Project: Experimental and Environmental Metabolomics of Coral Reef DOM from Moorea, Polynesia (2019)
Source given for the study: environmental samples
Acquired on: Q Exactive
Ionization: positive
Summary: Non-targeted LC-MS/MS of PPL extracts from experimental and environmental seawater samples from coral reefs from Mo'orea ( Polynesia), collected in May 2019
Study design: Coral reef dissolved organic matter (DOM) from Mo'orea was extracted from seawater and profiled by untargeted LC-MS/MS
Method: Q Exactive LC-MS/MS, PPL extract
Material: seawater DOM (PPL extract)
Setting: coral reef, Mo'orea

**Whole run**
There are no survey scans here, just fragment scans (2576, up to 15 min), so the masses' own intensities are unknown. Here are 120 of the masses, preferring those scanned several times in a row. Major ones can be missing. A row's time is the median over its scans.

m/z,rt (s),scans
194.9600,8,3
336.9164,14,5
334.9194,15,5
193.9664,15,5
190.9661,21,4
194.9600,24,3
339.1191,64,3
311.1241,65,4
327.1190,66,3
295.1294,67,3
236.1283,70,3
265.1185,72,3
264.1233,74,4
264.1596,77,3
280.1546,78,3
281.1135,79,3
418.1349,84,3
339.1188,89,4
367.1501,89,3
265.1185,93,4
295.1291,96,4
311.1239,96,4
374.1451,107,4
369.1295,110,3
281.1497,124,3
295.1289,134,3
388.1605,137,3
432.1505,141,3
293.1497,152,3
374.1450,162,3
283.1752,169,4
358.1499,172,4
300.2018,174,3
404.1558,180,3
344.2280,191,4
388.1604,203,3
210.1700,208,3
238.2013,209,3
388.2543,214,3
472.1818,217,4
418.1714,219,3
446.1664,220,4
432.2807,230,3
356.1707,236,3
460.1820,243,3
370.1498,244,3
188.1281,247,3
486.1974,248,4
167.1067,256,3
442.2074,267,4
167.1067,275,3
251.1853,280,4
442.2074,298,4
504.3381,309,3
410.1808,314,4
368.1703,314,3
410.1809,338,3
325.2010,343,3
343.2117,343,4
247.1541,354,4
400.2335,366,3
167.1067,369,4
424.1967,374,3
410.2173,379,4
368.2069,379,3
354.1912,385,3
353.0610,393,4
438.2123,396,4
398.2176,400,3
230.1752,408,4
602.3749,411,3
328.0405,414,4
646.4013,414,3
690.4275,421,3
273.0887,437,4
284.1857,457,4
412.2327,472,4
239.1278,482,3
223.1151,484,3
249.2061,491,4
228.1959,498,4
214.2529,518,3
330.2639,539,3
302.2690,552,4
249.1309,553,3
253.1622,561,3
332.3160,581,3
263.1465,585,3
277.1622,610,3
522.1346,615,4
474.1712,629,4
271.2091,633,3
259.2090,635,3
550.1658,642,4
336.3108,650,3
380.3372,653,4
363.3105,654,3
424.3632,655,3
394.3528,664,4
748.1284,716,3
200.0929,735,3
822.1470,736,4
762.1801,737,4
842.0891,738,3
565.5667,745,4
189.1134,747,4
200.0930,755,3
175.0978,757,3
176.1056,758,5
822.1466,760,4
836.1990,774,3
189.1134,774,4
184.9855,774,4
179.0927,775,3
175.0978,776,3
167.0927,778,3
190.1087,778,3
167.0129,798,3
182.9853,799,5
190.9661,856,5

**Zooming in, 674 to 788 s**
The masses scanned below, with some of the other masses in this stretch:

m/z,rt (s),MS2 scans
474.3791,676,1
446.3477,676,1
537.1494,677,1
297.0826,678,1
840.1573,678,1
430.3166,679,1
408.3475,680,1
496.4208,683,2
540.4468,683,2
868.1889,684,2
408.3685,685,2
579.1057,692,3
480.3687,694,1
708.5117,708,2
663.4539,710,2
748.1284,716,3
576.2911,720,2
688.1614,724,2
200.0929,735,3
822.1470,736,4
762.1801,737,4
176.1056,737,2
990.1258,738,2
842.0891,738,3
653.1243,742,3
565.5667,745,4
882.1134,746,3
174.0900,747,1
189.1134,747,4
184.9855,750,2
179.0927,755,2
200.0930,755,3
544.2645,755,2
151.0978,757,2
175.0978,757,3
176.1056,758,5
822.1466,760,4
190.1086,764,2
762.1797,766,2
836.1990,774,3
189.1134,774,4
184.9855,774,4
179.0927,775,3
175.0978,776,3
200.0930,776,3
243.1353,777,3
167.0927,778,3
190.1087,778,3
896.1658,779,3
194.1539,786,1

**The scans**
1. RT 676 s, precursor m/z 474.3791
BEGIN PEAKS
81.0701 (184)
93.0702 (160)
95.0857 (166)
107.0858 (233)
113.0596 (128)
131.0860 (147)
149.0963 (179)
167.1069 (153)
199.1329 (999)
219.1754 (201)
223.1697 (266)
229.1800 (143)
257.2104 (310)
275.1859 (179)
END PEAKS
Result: C26H52NO6+; most likely C26H48O6 as [M+NH4]+. No structure assigned.
Peaks: 275.1859 C14H27O5+; 257.2104 C15H29O3+; 229.1800 C13H25O3+; 223.1697 C14H23O2+; 219.1754 C15H23O+; 199.1329 C11H19O3+; 167.1069 C10H15O2+; 149.0963 C10H13O+; 131.0860 C10H11+; 113.0596 C6H9O2+; 107.0858 C8H11+; 95.0857 C7H11+; 93.0702 C7H9+; 81.0701 C6H9+

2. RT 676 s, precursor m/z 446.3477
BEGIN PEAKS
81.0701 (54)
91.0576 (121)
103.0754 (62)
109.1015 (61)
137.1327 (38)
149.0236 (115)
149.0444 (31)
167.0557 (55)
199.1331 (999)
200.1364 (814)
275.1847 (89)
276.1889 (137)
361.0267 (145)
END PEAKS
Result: Best ion formula, uncertain: C24H48NO6+. Much of the strong signal is not assigned to this ion.

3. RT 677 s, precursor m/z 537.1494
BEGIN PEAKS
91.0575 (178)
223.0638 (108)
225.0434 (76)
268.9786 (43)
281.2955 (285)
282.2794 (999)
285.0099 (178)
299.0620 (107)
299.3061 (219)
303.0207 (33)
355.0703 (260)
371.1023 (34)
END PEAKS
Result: Likely siloxane background ion.

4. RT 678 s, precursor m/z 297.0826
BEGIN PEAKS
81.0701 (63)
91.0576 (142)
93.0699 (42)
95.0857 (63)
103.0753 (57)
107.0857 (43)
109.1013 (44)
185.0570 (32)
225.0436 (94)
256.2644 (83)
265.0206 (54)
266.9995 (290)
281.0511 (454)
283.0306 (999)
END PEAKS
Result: Reads as iron adduct ion (FeC10H25O4S+).

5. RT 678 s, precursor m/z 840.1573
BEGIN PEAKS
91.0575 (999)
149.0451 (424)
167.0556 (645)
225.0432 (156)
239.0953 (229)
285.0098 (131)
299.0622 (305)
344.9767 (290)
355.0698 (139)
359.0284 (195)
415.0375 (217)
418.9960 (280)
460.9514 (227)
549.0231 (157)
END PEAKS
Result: Likely siloxane background ion.

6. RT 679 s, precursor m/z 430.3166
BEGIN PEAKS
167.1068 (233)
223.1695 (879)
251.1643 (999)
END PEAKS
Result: Formula candidates: C23H44NO6+, score 0.53. If C23H44NO6+: assigned product ions: 223.1695 C14H23O2+, 167.1068 C10H15O2+.

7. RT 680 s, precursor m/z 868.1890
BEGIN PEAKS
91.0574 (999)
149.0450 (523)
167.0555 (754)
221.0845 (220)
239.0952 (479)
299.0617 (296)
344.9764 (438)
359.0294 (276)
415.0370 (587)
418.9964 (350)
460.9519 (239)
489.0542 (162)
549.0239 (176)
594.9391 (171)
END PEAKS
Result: Likely siloxane background ion.

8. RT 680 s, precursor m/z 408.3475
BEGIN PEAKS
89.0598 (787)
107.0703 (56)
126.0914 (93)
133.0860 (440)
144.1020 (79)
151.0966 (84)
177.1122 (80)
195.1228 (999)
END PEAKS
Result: Ion formula C25H46NO3+; adduct and structure open. A better scan would help confirm this.
Peaks: 144.1020 C7H14NO2+; 126.0914 C7H12NO+; 107.0703 C4H11O3+

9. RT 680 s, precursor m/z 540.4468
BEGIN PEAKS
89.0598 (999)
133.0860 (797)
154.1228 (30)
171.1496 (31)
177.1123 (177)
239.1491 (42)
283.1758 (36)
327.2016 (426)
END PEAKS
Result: [M+NH4]+ of C28H58O8; a weak lead is CCCCCCCCCCCCCCOCCOCCOCCOCCOCCOCCOCCO or something close to it. Likely class: Organooxygen compounds.
Peaks: 327.2016 C14H31O8+; 239.1491 C10H23O6+

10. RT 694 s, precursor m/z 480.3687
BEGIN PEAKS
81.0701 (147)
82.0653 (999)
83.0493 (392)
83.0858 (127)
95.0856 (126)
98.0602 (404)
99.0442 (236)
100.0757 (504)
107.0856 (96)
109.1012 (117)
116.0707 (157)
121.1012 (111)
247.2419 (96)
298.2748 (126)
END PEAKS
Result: Best ion formula, uncertain: C28H50NO5+. This ion alone may not settle the call.
Peaks: 298.2748 C18H36NO2+; 247.2419 C18H31+; 121.1012 C9H13+; 116.0707 C5H10NO2+; 109.1012 C8H13+; 107.0856 C8H11+; 100.0757 C5H10NO+; 99.0442 C5H7O2+; 98.0602 C5H8NO+; 95.0856 C7H11+; 83.0858 C6H11+; 83.0493 C5H7O+; 82.0653 C5H8N+; 81.0701 C6H9+

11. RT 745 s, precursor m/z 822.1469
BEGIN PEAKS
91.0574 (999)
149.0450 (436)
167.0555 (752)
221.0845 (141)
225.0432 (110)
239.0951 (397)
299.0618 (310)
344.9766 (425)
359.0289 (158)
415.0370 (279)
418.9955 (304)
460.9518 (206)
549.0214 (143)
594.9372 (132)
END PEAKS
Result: Likely siloxane background ion. A better scan would help confirm this.

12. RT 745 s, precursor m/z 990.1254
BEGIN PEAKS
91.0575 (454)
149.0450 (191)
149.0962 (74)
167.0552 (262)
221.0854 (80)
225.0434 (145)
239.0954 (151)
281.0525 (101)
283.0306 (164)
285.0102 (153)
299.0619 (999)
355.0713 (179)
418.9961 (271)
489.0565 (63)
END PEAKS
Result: Small ions: 149.0962 C10H13O+, 149.0450 C5H9O5+.

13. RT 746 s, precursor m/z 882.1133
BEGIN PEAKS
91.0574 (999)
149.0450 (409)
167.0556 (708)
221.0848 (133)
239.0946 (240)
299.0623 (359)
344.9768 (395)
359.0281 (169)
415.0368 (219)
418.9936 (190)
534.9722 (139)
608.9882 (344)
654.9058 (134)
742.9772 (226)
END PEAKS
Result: Likely siloxane background ion.

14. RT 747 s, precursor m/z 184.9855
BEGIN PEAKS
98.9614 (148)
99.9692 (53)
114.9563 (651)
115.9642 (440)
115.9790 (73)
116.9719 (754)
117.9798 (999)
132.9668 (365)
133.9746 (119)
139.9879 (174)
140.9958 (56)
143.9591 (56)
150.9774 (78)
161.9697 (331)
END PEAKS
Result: Likely inorganic or metal-containing ion.

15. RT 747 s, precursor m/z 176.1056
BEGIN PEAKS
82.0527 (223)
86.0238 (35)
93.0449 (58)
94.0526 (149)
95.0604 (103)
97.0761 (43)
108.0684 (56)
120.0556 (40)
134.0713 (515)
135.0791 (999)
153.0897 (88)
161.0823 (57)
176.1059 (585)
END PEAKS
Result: Small ions: 161.0823 C8H9N4+, 134.0713 C7H8N3+.

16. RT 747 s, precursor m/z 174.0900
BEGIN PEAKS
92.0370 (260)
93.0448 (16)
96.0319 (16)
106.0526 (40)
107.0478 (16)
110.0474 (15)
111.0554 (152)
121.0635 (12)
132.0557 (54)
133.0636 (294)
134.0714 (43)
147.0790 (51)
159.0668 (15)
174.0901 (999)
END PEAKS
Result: Losses from the precursor: HCN to 147.0790. Small ions: 134.0714 C7H8N3+, 132.0557 C7H6N3+.

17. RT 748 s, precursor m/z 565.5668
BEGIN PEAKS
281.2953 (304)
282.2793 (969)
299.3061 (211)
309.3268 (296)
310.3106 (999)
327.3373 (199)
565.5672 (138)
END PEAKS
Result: [M+H]+ of C36H72N2O2; probably N-[2-(hexadecanoylamino)ethyl]octadecanamide, CCCCCCCCCCCCCCCCCC(=O)NCCNC(=O)CCCCCCCCCCCCCCC or a near isomer. Likely class: Fatty Acyls.
Peaks: 565.5672 C36H73N2O2+ (precursor); 327.3373 C20H43N2O+; 310.3106 C20H40NO+; 309.3268 C20H41N2+; 299.3061 C18H39N2O+; 282.2793 C18H36NO+; 281.2953 C18H37N2+

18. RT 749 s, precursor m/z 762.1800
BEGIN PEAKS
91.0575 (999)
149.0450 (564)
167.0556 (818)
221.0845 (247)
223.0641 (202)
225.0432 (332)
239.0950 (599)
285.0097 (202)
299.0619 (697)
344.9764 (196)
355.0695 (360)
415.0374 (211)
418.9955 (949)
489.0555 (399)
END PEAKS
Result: Likely siloxane background ion.

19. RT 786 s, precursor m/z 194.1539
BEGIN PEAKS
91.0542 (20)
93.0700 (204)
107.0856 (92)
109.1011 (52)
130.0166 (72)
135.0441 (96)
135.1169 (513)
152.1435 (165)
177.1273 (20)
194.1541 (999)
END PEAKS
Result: C12H20NO+; most likely C12H19NO as [M+H]+. No structure assigned.
Peaks: 194.1541 C12H20NO+ (precursor); 152.1435 C10H18N+ (loss of C2H2O); 135.1169 C10H15+ (loss of C2H5NO); 109.1011 C8H13+ (loss of C4H7NO); 107.0856 C8H11+ (loss of C4H9NO); 93.0700 C7H9+

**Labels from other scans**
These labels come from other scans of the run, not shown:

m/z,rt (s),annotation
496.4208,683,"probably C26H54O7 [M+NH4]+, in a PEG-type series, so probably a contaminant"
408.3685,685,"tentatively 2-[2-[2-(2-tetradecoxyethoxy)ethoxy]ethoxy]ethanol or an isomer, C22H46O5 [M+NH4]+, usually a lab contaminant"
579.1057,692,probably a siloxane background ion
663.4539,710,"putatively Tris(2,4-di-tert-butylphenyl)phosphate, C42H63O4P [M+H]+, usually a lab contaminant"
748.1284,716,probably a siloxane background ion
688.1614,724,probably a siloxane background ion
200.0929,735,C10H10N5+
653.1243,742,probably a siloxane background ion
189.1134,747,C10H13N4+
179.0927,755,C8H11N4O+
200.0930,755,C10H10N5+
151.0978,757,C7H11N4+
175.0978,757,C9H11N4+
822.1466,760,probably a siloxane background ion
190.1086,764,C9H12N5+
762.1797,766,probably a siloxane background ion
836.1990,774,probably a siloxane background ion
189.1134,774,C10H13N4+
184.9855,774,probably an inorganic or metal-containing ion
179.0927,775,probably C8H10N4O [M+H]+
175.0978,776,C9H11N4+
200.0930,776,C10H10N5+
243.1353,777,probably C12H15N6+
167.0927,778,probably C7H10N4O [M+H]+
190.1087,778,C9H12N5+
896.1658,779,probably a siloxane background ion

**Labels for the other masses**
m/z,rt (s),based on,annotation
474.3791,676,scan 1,probably C26H48O6 [M+NH4]+
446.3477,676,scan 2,tentatively C24H48NO6+ (the spectrum may be mixed)
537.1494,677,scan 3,probably a siloxane background ion
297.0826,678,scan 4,probably an iron adduct ion
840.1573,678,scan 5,probably a siloxane background ion
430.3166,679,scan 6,no label
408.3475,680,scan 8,probably C25H46NO3+
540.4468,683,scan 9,"tentatively CCCCCCCCCCCCCCOCCOCCOCCOCCOCCOCCOCCO or an isomer, C28H58O8 [M+NH4]+, usually a lab contaminant"
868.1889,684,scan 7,probably a siloxane background ion
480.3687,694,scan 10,tentatively C28H50NO5+
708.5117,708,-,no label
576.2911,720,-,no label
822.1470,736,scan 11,probably a siloxane background ion
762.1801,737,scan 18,probably a siloxane background ion
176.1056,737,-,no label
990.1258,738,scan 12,no label
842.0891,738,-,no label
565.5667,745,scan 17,"likely N-[2-(hexadecanoylamino)ethyl]octadecanamide or an isomer, C36H72N2O2 [M+H]+, usually a lab contaminant"
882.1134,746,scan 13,probably a siloxane background ion
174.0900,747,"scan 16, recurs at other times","no label (perhaps background, or a peak's tail)"
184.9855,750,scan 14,probably an inorganic or metal-containing ion
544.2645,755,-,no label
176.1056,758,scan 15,no label
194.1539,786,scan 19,probably C12H19NO [M+H]+